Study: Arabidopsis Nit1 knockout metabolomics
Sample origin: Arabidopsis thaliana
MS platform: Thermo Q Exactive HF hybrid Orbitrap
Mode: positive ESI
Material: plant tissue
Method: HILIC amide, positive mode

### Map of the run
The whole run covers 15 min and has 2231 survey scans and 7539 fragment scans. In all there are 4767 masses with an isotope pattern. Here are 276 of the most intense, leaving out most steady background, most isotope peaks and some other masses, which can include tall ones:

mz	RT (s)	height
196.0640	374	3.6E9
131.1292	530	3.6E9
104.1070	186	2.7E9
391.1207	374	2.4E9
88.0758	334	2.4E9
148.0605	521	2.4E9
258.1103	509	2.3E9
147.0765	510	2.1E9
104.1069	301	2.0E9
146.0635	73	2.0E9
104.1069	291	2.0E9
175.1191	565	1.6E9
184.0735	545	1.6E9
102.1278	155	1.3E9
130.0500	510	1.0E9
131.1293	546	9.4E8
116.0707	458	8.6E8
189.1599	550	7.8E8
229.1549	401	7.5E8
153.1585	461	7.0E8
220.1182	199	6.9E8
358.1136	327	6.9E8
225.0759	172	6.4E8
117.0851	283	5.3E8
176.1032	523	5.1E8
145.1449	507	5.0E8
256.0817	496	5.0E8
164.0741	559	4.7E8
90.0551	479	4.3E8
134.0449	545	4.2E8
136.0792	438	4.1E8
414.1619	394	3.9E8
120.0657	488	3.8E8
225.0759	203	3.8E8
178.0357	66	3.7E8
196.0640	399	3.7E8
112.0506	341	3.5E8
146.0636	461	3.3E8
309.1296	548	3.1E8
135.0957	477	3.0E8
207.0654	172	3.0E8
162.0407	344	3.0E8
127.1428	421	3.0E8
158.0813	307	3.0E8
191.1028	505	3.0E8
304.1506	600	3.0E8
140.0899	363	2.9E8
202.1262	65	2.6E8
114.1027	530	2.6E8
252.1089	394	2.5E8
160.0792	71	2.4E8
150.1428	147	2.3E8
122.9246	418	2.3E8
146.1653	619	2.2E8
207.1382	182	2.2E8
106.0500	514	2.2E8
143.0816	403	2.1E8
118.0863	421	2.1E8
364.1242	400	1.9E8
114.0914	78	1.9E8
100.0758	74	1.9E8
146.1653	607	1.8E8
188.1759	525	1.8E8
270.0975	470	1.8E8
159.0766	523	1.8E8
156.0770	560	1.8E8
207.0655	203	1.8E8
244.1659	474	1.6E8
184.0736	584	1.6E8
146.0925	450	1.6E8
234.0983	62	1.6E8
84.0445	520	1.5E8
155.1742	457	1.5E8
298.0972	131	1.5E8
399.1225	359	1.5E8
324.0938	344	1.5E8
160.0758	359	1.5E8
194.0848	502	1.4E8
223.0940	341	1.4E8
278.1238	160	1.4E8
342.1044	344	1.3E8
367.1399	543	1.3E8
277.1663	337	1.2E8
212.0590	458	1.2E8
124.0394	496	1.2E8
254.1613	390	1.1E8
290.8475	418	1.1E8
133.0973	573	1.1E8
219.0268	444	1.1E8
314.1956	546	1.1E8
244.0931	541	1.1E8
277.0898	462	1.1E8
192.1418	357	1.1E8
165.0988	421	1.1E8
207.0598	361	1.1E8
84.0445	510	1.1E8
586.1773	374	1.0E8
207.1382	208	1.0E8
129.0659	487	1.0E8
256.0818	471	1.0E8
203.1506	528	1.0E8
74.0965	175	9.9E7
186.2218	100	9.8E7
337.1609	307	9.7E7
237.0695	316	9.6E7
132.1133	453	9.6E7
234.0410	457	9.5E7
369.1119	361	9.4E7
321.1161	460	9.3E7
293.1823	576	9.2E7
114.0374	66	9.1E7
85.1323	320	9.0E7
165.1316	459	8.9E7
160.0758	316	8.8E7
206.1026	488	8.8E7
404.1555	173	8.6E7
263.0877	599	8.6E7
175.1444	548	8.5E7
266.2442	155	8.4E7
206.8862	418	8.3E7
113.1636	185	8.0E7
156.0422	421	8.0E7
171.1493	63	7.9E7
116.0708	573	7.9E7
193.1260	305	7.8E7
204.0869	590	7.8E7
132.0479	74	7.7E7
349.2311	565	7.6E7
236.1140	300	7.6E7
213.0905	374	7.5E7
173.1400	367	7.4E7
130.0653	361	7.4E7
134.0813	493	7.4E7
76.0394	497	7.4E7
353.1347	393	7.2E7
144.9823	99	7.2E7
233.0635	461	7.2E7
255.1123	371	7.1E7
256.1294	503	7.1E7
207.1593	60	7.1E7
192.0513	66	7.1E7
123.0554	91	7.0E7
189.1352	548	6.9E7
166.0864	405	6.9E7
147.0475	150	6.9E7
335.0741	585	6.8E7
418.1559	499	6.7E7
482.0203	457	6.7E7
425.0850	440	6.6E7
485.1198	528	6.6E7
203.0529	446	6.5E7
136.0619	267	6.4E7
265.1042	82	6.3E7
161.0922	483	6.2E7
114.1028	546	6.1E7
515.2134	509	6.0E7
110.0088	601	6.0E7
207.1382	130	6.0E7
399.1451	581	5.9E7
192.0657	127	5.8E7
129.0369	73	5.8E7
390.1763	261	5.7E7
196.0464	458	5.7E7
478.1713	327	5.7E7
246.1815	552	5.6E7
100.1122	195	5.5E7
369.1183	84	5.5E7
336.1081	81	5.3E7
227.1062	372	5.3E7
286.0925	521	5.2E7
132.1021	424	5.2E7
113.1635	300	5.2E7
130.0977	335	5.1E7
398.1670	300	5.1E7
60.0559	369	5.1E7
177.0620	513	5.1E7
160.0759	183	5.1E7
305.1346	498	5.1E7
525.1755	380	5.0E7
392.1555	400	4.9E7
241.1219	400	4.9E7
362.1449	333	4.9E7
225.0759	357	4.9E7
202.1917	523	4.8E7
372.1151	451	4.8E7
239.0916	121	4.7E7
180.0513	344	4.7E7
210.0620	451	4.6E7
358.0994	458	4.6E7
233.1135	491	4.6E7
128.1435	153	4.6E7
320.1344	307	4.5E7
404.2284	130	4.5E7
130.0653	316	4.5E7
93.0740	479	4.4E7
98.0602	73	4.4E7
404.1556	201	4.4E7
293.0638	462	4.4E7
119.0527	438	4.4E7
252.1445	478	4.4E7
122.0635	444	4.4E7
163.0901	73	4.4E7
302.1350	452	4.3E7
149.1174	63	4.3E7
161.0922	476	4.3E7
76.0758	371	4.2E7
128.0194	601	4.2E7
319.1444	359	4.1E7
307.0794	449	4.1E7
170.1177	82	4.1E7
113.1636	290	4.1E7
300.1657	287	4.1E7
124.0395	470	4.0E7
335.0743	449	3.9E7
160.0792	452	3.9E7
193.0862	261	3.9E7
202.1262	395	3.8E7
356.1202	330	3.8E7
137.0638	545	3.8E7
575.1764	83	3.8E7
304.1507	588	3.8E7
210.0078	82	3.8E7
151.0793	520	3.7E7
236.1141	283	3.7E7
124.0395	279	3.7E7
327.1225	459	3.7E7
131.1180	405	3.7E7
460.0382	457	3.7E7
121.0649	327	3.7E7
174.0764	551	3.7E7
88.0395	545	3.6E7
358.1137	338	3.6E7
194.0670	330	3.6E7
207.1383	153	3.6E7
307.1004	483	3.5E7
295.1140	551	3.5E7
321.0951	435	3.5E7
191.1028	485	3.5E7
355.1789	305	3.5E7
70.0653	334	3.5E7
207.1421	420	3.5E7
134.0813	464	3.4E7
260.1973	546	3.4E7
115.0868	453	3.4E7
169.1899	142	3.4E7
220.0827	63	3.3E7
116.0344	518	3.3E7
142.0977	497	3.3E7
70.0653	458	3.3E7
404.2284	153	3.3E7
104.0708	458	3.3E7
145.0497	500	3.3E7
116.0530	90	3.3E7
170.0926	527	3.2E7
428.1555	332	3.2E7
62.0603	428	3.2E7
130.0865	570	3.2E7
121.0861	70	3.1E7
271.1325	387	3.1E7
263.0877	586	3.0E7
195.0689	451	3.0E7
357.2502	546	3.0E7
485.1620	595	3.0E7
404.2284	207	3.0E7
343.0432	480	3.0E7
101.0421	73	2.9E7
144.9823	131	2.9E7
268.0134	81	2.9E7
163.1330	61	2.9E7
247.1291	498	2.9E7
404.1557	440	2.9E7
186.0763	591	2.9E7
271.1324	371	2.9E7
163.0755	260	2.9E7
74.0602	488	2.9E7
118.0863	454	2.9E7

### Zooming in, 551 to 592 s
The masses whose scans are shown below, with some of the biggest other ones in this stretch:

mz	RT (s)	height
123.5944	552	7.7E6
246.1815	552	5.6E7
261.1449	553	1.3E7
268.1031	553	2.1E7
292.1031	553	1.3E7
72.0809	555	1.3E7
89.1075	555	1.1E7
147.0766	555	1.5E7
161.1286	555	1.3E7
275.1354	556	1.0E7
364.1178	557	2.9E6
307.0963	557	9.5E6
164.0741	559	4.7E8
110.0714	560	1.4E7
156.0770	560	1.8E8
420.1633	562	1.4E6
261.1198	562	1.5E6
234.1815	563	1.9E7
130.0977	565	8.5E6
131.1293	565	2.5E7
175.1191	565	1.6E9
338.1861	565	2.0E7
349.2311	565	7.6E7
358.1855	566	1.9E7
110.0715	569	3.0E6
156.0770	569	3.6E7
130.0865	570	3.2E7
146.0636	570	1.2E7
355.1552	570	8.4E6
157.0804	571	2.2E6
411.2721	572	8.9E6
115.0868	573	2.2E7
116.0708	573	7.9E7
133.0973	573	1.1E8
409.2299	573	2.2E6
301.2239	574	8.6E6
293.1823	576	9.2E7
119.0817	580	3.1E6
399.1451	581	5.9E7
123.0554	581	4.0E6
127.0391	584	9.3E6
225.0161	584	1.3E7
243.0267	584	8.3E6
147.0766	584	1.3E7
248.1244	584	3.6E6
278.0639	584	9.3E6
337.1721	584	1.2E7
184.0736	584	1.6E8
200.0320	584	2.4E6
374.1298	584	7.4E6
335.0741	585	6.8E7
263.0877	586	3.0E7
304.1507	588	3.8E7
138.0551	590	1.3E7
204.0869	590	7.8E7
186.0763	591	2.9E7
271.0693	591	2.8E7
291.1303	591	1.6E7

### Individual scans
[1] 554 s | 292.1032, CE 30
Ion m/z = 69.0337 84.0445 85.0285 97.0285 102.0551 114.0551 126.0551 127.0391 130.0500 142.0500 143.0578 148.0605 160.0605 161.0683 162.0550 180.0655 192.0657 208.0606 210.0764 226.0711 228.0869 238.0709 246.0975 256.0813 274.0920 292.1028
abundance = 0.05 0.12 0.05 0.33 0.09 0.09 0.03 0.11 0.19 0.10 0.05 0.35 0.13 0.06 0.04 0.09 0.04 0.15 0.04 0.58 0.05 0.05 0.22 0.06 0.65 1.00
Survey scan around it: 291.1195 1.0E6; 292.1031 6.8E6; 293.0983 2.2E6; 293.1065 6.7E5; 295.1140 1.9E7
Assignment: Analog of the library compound (O=CC(NC(CCC(=O)O)C(=O)O)C(O)C(O)C(O)CO); mass difference -18.0106, -H2O. That gives C11H18NO8+. The scaffold is a hypothesis.
Annotated peaks:
- 84.0445 C4H6NO+
- 85.0285 C4H5O2+
- 97.0285 C5H5O2+
- 102.0551 C4H8NO2+
- 114.0551 C5H8NO2+
- 126.0551 C6H8NO2+
- 127.0391 C6H7O3+
- 130.0500 C5H8NO3+
- 142.0500 C6H8NO3+
- 148.0605 C5H10NO4+
- 162.0550 C9H8NO2+
- 180.0655 C9H10NO3+
- 192.0657 C10H10NO3+
- 208.0606 C10H10NO4+
- 210.0764 C10H12NO4+
- 226.0711 C10H12NO5+
- 228.0869 C10H14NO5+ (CH2O2 + H2O lost)
- 238.0709 C11H12NO5+ (3 H2O lost)
- 246.0975 C10H16NO6+ (CH2O2 lost)
- 256.0813 C11H14NO6+ (2 H2O lost)
- 274.0920 C11H16NO7+ (H2O lost)
- 292.1028 C11H18NO8+ precursor

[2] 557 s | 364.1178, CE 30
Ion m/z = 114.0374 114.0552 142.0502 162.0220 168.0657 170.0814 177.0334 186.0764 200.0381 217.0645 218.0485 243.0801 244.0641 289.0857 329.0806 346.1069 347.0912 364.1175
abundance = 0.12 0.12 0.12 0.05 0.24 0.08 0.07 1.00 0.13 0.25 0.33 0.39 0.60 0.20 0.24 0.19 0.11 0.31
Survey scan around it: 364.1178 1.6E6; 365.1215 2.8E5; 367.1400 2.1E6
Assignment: Likely formula C13H21N3O7S ([M+H]+, ion C13H22N3O7S+). Class: Carboxylic acids and derivatives.
Annotated peaks:
- 114.0374 C5H8NS+
- 114.0552 C5H8NO2+
- 142.0502 C6H8NO3+
- 162.0220 C5H8NO3S+
- 168.0657 C8H10NO3+
- 170.0814 C8H12NO3+
- 186.0764 C8H12NO4+
- 200.0381 C8H10NO3S+
- 217.0645 C8H13N2O3S+
- 218.0485 C8H12NO4S+
- 243.0801 C10H15N2O3S+
- 244.0641 C10H14NO4S+
- 289.0857 C11H17N2O5S+ (C2H5NO2 lost)
- 329.0806 C13H17N2O6S+ (H2O + NH3 lost)
- 346.1069 C13H20N3O6S+ (H2O lost)
- 347.0912 C13H19N2O7S+ (NH3 lost)
- 364.1175 C13H22N3O7S+ precursor

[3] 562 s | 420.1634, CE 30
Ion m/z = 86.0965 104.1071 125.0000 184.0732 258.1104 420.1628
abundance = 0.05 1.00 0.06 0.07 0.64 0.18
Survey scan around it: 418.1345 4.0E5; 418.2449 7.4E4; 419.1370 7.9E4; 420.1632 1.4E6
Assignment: Precursor loses C6H10O5 to 258.1104. Tentative formulas, best first: C19H27NNaO8+, score 0.52. Top candidate: [M+Na]+ of C19H27NO8. Assuming C19H27NNaO8+: assigned ions: 258.1104 C13H17NNaO3+, 104.1071 C5H14NO+, 86.0965 C5H12N+.

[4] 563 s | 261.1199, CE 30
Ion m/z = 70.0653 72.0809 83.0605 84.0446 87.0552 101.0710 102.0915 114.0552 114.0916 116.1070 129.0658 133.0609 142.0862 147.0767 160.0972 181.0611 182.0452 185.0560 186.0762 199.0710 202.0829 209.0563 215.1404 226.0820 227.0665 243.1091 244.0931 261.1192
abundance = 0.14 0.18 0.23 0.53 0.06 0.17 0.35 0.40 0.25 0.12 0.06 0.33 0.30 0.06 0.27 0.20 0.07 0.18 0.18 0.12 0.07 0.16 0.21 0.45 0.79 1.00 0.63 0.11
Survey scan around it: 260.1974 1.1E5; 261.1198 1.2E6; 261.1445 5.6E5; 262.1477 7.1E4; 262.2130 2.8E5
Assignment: Likely formula C9H16N4O5 ([M+H]+, ion C9H17N4O5+). Class: Carboxylic acids and derivatives.
Annotated peaks:
- 70.0653 C4H8N+
- 72.0809 C4H10N+
- 83.0605 C4H7N2+
- 84.0446 C4H6NO+
- 87.0552 C3H7N2O+
- 101.0710 C4H9N2O+
- 102.0915 C5H12NO+
- 114.0552 C5H8NO2+
- 114.0916 C6H12NO+
- 116.1070 C6H14NO+
- 129.0658 C5H9N2O2+
- 133.0609 C4H9N2O3+
- 142.0862 C7H12NO2+
- 147.0767 C5H11N2O3+
- 160.0972 C7H14NO3+
- 181.0611 C8H9N2O3+
- 182.0452 C8H8NO4+
- 185.0560 C7H9N2O4+ (C2H8N2O lost)
- 186.0762 C8H12NO4+ (CH5N3O lost)
- 199.0710 C8H11N2O4+ (CH6N2O lost)
- 202.0829 C7H12N3O4+ (C2H5NO lost)
- 226.0820 C9H12N3O4+ (H2O + NH3 lost)
- 243.1091 C9H15N4O4+ (H2O lost)
- 244.0931 C9H14N3O5+ (NH3 lost)
- 261.1192 C9H17N4O5+ precursor
Chance of each structure for C9H16N4O5 [M+H]+:
- Asn-Gln, NC(=O)CCC(NC(=O)C(N)CC(N)=O)C(=O)O (0.11)
- Glutaminyl-asparagine, NC(=O)CCC(N)C(=O)NC(CC(N)=O)C(=O)O (0.06)
- other (0.83)

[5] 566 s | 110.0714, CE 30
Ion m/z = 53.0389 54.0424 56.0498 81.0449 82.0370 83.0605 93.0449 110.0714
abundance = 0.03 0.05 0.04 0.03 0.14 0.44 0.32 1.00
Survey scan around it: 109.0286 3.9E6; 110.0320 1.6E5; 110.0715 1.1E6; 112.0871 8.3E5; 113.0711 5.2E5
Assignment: Composition C5H8N3+; not identified further. May be an in-source fragment.
Annotated peaks:
- 53.0389 C4H5+ (CH3N3 lost)
- 56.0498 C3H6N+ (C2H2N2 lost)
- 81.0449 C4H5N2+ (CH3N lost)
- 83.0605 C4H7N2+ (HCN lost)
- 93.0449 C5H5N2+ (NH3 lost)
- 110.0714 C5H8N3+ precursor

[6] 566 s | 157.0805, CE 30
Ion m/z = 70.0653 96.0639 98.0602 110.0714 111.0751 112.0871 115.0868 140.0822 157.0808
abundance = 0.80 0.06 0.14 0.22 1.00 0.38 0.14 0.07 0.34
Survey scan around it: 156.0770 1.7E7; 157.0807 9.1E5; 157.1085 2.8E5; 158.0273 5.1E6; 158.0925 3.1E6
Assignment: Tentative composition C6H10N3O2+. The selected precursor is its M+1 isotope peak.

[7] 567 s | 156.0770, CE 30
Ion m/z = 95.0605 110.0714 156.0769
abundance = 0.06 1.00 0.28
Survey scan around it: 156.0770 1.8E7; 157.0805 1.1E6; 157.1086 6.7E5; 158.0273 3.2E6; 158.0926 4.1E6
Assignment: [M+H]+ of C6H9N3O2: histidine, NC(Cc1c[nH]cn1)C(=O)O. Class: Carboxylic acids and derivatives.
Annotated peaks:
- 95.0605 C5H7N2+ (CH3NO2 lost)
- 110.0714 C5H8N3+ histidine immonium
- 156.0769 C6H10N3O2+ precursor
Chance of each structure for C6H9N3O2 [M+H]+:
- histidine, NC(Cc1c[nH]cn1)C(=O)O (0.95)
- other (0.05)

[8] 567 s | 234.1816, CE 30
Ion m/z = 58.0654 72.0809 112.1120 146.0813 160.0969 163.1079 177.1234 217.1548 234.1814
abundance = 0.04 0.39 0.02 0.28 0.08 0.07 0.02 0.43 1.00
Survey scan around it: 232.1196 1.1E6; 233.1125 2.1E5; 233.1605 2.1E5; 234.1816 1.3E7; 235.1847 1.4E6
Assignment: Level 3: related to the [M+H]+ ion of 3-hydroxypropionyl spermidine, NCCCNCCCCNC(=O)CCO, with +O (+15.9949 Da). Ion C10H24N3O3+, neutral C10H23N3O3. Most simply an extra oxygen (hydroxylated or oxidized form), position undetermined.
Annotated peaks:
- 58.0654 C3H8N+
- 72.0809 C4H10N+
- 112.1120 C7H14N+
- 146.0813 C6H12NO3+ (C4H12N2 lost)
- 160.0969 C7H14NO3+ (C3H10N2 lost)
- 163.1079 C6H15N2O3+ (C4H9N lost)
- 177.1234 C7H17N2O3+ (C3H7N lost)
- 217.1548 C10H21N2O3+ (NH3 lost)
- 234.1814 C10H24N3O3+ precursor

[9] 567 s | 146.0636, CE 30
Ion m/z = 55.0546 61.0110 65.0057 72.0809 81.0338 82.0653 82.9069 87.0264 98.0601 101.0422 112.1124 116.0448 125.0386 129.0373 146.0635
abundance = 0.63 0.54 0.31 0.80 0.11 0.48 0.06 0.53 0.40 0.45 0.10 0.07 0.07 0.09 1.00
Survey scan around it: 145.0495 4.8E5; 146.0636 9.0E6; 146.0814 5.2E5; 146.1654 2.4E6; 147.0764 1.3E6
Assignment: Composition C6H12NOS+; not identified further. Class: Sulfoxides.
Annotated peaks:
- 55.0546 C4H7+ (C2H5NOS lost)
- 61.0110 C2H5S+ (C4H7NO lost)
- 65.0057 CH5OS+ (C5H7N lost)
- 72.0809 C4H10N+ (C2H2OS lost)
- 81.0338 C5H5O+
- 82.0653 C5H8N+ (CH4OS lost)
- 87.0264 C4H7S+ (C2H5NO lost)
- 98.0601 C5H8NO+ (CH4S lost)
- 101.0422 C5H9S+ (CH3NO lost)
- 129.0373 C6H9OS+ (NH3 lost)
- 146.0635 C6H12NOS+ precursor

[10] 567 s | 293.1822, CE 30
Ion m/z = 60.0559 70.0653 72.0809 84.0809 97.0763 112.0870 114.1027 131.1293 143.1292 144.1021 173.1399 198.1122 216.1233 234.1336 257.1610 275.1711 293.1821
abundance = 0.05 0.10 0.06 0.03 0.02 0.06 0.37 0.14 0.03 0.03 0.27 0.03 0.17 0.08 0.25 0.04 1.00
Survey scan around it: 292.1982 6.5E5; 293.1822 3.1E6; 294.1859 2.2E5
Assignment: Likely formula C11H24N4O5 ([M+H]+, ion C11H25N4O5+). Class: Organooxygen compounds.
Annotated peaks:
- 70.0653 C4H8N+
- 72.0809 C4H10N+
- 84.0809 C5H10N+
- 97.0763 C5H9N2+
- 112.0870 C5H10N3+
- 114.1027 C5H12N3+
- 131.1293 C5H15N4+
- 143.1292 C6H15N4+
- 144.1021 C7H14NO2+
- 173.1399 C7H17N4O+
- 198.1122 C10H16NO3+
- 216.1233 C10H18NO4+ (CH7N3O lost)
- 234.1336 C10H20NO5+ (CH5N3 lost)
- 257.1610 C11H21N4O3+ (2 H2O lost)
- 275.1711 C11H23N4O4+ (H2O lost)
- 293.1821 C11H25N4O5+ precursor
Chance of each structure for C11H24N4O5 [M+H]+:
- NC(N)=NCCCCNCC(=O)C(O)C(O)C(O)CO (in silico) (0.10)
- NC(N)=NCCCCNC(C=O)C(O)C(O)C(O)CO (in silico) (0.05)
- NC(N)=NCCCCNCC1(O)OCC(O)C(O)C1O (in silico) (0.03)
- other (0.82)

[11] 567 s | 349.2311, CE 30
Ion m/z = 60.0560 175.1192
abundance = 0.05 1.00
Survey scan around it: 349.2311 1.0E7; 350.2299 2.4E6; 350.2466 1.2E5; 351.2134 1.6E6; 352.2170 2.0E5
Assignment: Composition C12H29N8O4+; not identified further. Class: Carboxylic acids and derivatives.
Annotated peaks:
- 175.1192 C6H15N4O2+

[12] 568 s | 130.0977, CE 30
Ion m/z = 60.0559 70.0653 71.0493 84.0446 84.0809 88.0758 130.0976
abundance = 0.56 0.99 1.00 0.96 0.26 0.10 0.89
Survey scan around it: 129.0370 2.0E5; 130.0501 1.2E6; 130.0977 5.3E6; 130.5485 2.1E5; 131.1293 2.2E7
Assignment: Composition C5H12N3O+; not identified further. May be an in-source fragment.
Annotated peaks:
- 70.0653 C4H8N+ (CH4N2O lost)
- 71.0493 C4H7O+ (CH5N3 lost)
- 84.0446 C4H6NO+ (CH6N2 lost)
- 88.0758 C4H10NO+ (CH2N2 lost)
- 130.0976 C5H12N3O+ precursor

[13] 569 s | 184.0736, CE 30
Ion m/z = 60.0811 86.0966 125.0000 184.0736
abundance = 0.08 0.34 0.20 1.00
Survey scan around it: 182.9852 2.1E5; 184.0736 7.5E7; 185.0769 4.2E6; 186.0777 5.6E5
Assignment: Composition C5H15NO4P+; not identified further.
Annotated peaks:
- 60.0811 C3H10N+
- 86.0966 C5H12N+ (H3PO4 lost)
- 125.0000 C2H6O4P+ (C3H9N lost)
- 184.0736 C5H15NO4P+ precursor

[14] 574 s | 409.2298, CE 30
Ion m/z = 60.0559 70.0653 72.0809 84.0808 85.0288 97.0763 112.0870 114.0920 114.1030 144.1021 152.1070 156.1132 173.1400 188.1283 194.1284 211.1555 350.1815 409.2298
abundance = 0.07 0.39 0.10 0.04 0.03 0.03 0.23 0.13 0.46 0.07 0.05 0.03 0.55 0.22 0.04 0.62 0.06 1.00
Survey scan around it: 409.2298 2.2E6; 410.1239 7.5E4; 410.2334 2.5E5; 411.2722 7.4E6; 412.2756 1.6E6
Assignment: Level 4: C16H32N4O8 | [M+H]+.
Annotated peaks:
- 70.0653 C4H8N+
- 72.0809 C4H10N+
- 84.0808 C5H10N+
- 85.0288 C4H5O2+
- 97.0763 C5H9N2+
- 112.0870 C5H10N3+
- 114.0920 C6H12NO+
- 114.1030 C5H12N3+
- 144.1021 C7H14NO2+
- 152.1070 C9H14NO+
- 156.1132 C7H14N3O+
- 173.1400 C7H17N4O+
- 188.1283 C9H18NO3+
- 194.1284 C10H16N3O+
- 211.1555 C10H19N4O+
- 350.1815 C15H28NO8+ (CH5N3 lost)
- 409.2298 C16H33N4O8+ precursor

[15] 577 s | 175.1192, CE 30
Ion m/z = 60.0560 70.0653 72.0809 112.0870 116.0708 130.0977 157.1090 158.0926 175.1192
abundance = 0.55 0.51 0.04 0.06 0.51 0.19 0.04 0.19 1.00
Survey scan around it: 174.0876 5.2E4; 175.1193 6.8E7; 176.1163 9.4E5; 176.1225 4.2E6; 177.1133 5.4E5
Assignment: Level 2: Arginine | C6H14N4O2 | [M+H]+ | NC(N)=NCCCC(N)C(=O)O A positional isomer or stereoisomer could give the same spectrum. Belongs to Organic acids and derivatives > Carboxylic acids and derivatives.
Annotated peaks:
- 70.0653 C4H8N+
- 72.0809 C4H10N+
- 112.0870 C5H10N3+ (CH5NO2 lost)
- 116.0708 C5H10NO2+ from *CCCC(N)C(=O)O
- 130.0977 C5H12N3O+ (CH3NO lost)
- 157.1090 C6H13N4O+ (H2O lost)
- 158.0926 C6H12N3O2+ (NH3 lost)
- 175.1192 C6H15N4O2+ precursor

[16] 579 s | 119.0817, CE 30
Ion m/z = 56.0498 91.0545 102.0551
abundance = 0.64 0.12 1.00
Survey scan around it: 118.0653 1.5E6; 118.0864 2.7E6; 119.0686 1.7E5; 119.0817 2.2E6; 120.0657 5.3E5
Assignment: Composition C4H11N2O2+; not identified further. Class: Carboxylic acids and derivatives.
Annotated peaks:
- 56.0498 C3H6N+ (CH5NO2 lost)
- 102.0551 C4H8NO2+ (NH3 lost)
Chance of each structure for C4H10N2O2 [M+H]+:
- N-(2-Aminoethyl)glycine, NCCNCC(=O)O (0.18)
- 2,4-Diaminobutyric acid, NCCC(N)C(=O)O (0.13)
- other (0.69)

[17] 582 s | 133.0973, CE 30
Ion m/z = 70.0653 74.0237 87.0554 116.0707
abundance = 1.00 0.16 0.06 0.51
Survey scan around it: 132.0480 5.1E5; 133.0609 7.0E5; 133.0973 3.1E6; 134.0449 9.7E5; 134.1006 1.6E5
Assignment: Likely Ornithine, NCCCC(N)C(=O)O (C5H12N2O2, [M+H]+). Class: Carboxylic acids and derivatives.
Annotated peaks:
- 70.0653 C4H8N+ (CH5NO2 lost)
- 74.0237 C2H4NO2+ (C3H9N lost)
- 87.0554 C3H7N2O+ (C2H6O lost)
- 116.0707 C5H10NO2+ (NH3 lost)
Chance of each structure for C5H12N2O2 [M+H]+:
- Ornithine, NCCCC(N)C(=O)O (0.81)
- other (0.19)

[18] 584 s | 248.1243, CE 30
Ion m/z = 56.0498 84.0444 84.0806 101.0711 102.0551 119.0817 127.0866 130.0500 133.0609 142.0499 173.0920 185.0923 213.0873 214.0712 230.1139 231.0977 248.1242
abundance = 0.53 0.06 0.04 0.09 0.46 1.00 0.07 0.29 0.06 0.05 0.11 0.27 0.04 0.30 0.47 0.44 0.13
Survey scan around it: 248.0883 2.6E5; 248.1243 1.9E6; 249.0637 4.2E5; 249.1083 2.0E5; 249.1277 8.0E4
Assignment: Likely formula C9H17N3O5 ([M+H]+, ion C9H18N3O5+). Class: Carboxylic acids and derivatives.
Annotated peaks:
- 56.0498 C3H6N+
- 84.0444 C4H6NO+
- 84.0806 C5H10N+
- 101.0711 C4H9N2O+
- 102.0551 C4H8NO2+
- 119.0817 C4H11N2O2+
- 127.0866 C6H11N2O+
- 130.0500 C5H8NO3+
- 133.0609 C4H9N2O3+
- 142.0499 C6H8NO3+
- 173.0920 C7H13N2O3+ (C2H5NO2 lost)
- 185.0923 C8H13N2O3+ (CH5NO2 lost)
- 213.0873 C9H13N2O4+ (H2O + NH3 lost)
- 230.1139 C9H16N3O4+ (H2O lost)
- 231.0977 C9H15N2O5+ (NH3 lost)
- 248.1242 C9H18N3O5+ precursor

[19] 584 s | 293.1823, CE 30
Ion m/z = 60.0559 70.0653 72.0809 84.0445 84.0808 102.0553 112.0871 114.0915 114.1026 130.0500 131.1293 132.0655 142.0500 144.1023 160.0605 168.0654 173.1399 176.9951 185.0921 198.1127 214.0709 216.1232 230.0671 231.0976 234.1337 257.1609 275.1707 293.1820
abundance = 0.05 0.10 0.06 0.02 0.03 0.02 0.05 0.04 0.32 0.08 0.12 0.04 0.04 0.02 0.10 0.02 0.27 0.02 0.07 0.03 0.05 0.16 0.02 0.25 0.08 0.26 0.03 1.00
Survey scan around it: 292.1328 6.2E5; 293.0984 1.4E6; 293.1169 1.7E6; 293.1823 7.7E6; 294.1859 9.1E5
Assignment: Likely formula C11H24N4O5 ([M+H]+, ion C11H25N4O5+).
Annotated peaks:
- 70.0653 C4H8N+
- 72.0809 C4H10N+
- 84.0445 C4H6NO+
- 84.0808 C5H10N+
- 102.0553 C4H8NO2+
- 112.0871 C5H10N3+
- 114.0915 C6H12NO+
- 114.1026 C5H12N3+
- 130.0500 C5H8NO3+
- 131.1293 C5H15N4+
- 132.0655 C5H10NO3+
- 142.0500 C6H8NO3+
- 144.1023 C7H14NO2+
- 160.0605 C6H10NO4+
- 168.0654 C8H10NO3+
- 173.1399 C7H17N4O+
- 185.0921 C8H13N2O3+
- 198.1127 C10H16NO3+
- 216.1232 C10H18NO4+ (CH7N3O lost)
- 234.1337 C10H20NO5+ (CH5N3 lost)
- 257.1609 C11H21N4O3+ (2 H2O lost)
- 293.1820 C11H25N4O5+ precursor

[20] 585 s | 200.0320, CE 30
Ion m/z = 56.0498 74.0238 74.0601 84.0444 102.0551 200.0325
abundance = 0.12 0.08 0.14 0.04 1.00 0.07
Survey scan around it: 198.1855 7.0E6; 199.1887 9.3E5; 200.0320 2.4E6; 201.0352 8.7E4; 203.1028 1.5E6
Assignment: Composition C4H11NO6P+; not identified further. Class: Carboxylic acids and derivatives.
Annotated peaks:
- 56.0498 C3H6N+
- 74.0238 C2H4NO2+
- 74.0601 C3H8NO+
- 84.0444 C4H6NO+
- 102.0551 C4H8NO2+ (H3PO4 lost)
- 200.0325 C4H11NO6P+ precursor

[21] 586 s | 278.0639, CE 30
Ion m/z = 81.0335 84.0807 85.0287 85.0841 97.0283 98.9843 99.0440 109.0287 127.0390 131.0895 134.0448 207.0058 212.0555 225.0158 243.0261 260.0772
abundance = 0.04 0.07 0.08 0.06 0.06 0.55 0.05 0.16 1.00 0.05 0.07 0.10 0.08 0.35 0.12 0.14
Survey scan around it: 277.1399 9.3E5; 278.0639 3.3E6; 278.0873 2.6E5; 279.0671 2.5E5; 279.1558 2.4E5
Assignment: [M+NH4]+ of C6H13O9P; a weak lead is Glucose 6-phosphate, O=P(O)(O)OCC1OC(O)C(O)C(O)C1O or something close to it. Class: Organooxygen compounds.
Annotated peaks:
- 81.0335 C5H5O+
- 85.0287 C4H5O2+
- 97.0283 C5H5O2+
- 98.9843 H4O4P+
- 99.0440 C5H7O2+
- 109.0287 C6H5O2+
- 127.0390 C6H7O3+
- 207.0058 C6H8O6P+
- 225.0158 C6H10O7P+ (2 H2O + NH3 lost)
- 243.0261 C6H12O8P+ (H2O + NH3 lost)

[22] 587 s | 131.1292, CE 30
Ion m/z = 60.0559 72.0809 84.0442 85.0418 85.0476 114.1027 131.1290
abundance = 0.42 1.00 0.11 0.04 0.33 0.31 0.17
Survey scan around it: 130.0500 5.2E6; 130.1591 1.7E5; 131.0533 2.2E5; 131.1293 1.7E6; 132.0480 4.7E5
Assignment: Likely Agmatine, N=C(N)NCCCCN or a close isomer (C5H14N4, [M+H]+). Class: Organonitrogen compounds.
Annotated peaks:
- 72.0809 C4H10N+ (CH5N3 lost)
- 114.1027 C5H12N3+ (NH3 lost)
- 131.1290 C5H15N4+ precursor
Chance of each structure for C5H14N4 [M+H]+:
- Agmatine, N=C(N)NCCCCN (0.45)
- other (0.55)

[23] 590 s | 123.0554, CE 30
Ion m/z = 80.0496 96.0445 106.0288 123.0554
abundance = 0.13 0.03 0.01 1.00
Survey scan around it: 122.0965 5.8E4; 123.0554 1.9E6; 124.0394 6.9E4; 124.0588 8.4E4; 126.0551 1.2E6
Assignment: Likely Nicotinamide, NC(=O)c1cccnc1 (C6H6N2O, [M+H]+). Class: Pyridines and derivatives.
Annotated peaks:
- 80.0496 C5H6N+ (HNCO lost)
- 96.0445 C5H6NO+ (HCN lost)
- 106.0288 C6H4NO+ (NH3 lost)
- 123.0554 C6H7N2O+ precursor
Chance of each structure for C6H6N2O [M+H]+:
- Nicotinamide, NC(=O)c1cccnc1 (0.75)
- other (0.25)

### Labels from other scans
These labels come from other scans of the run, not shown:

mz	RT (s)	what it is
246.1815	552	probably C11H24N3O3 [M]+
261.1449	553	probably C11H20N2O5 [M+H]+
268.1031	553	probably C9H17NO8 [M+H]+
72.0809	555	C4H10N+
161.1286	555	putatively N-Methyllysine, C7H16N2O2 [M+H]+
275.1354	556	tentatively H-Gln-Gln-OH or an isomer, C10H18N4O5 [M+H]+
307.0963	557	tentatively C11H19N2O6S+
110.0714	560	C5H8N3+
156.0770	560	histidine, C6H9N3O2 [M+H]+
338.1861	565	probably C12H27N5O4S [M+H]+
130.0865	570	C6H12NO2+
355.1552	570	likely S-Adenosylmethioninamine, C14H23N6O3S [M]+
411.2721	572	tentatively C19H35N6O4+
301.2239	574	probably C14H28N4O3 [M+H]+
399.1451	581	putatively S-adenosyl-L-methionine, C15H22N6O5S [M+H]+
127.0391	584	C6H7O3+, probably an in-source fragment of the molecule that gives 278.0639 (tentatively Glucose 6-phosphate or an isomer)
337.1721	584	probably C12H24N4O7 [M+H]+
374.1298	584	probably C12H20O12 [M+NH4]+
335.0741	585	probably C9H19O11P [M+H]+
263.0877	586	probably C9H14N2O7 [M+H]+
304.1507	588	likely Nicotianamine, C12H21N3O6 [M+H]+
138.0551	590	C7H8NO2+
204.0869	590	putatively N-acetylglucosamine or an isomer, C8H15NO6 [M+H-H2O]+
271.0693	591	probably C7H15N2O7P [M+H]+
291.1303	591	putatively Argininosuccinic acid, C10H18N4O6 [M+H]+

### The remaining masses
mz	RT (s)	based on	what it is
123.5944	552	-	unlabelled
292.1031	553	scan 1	C11H18NO8+
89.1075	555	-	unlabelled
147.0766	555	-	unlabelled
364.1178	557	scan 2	probably C13H21N3O7S [M+H]+
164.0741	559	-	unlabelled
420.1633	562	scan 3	unlabelled
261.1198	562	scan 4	probably C9H16N4O5 [M+H]+
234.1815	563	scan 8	probably C10H23N3O3 [M+H]+
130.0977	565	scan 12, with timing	C5H12N3O+, probably an in-source fragment of the molecule that gives 175.1191 (putatively Arginine)
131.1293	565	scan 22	likely Agmatine or an isomer, C5H14N4 [M+H]+
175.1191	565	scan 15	putatively Arginine, C6H14N4O2 [M+H]+
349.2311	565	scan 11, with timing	probably [2M+H]+ of the molecule that gives 175.1191 (putatively Arginine)
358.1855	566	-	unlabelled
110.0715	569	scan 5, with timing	C5H8N3+, probably an in-source fragment of the molecule that gives 156.0770 (histidine)
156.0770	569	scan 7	histidine, C6H9N3O2 [M+H]+
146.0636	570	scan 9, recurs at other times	C6H12NOS+ (perhaps background, or a peak's tail)
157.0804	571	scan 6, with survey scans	probably an isotope peak of 156.0770
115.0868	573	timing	probably [M+H-H2O]+ of the molecule that gives 133.0973 (likely Ornithine)
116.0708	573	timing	probably [M+H-NH3]+ of the molecule that gives 133.0973 (likely Ornithine)
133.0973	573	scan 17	likely Ornithine, C5H12N2O2 [M+H]+
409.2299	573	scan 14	probably C16H32N4O8 [M+H]+
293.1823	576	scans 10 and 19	probably C11H24N4O5 [M+H]+
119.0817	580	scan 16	C4H11N2O2+
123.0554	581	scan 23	likely Nicotinamide, C6H6N2O [M+H]+
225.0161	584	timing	probably [M+H-2H2O]+ of the molecule that gives 278.0639 (tentatively Glucose 6-phosphate or an isomer)
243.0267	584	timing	probably [M+H-H2O]+ of the molecule that gives 278.0639 (tentatively Glucose 6-phosphate or an isomer)
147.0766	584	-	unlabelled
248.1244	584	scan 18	probably C9H17N3O5 [M+H]+
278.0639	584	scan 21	tentatively Glucose 6-phosphate or an isomer, C6H13O9P [M+NH4]+
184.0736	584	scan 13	C5H15NO4P+
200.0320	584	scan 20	C4H11NO6P+
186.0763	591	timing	probably [M+H-2H2O]+ of the molecule that gives 204.0869 (putatively N-acetylglucosamine or an isomer)

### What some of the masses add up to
- At 565 s, 3 masses probably come from one molecule, putatively Arginine (C6H14N4O2): 175.1191 [M+H]+, 349.2311 [2M+H]+ and 130.0977 fragment.
- At 569 s, 2 masses probably come from one molecule, histidine (C6H9N3O2): 156.0770 [M+H]+ and 110.0715 fragment.
- At 573 s, 3 masses probably come from one molecule, likely Ornithine (C5H12N2O2): 133.0973 [M+H]+, 115.0868 [M+H-H2O]+ and 116.0708 [M+H-NH3]+.
- At 584 s, 4 masses probably come from one molecule, tentatively Glucose 6-phosphate or an isomer (C6H13O9P): 278.0639 [M+NH4]+, 243.0267 [M+H-H2O]+, 225.0161 [M+H-2H2O]+ and 127.0391 fragment.
- At 590 s, 2 masses probably come from one molecule, putatively N-acetylglucosamine or an isomer (C8H15NO6): 204.0869 [M+H-H2O]+ and 186.0763 [M+H-2H2O]+.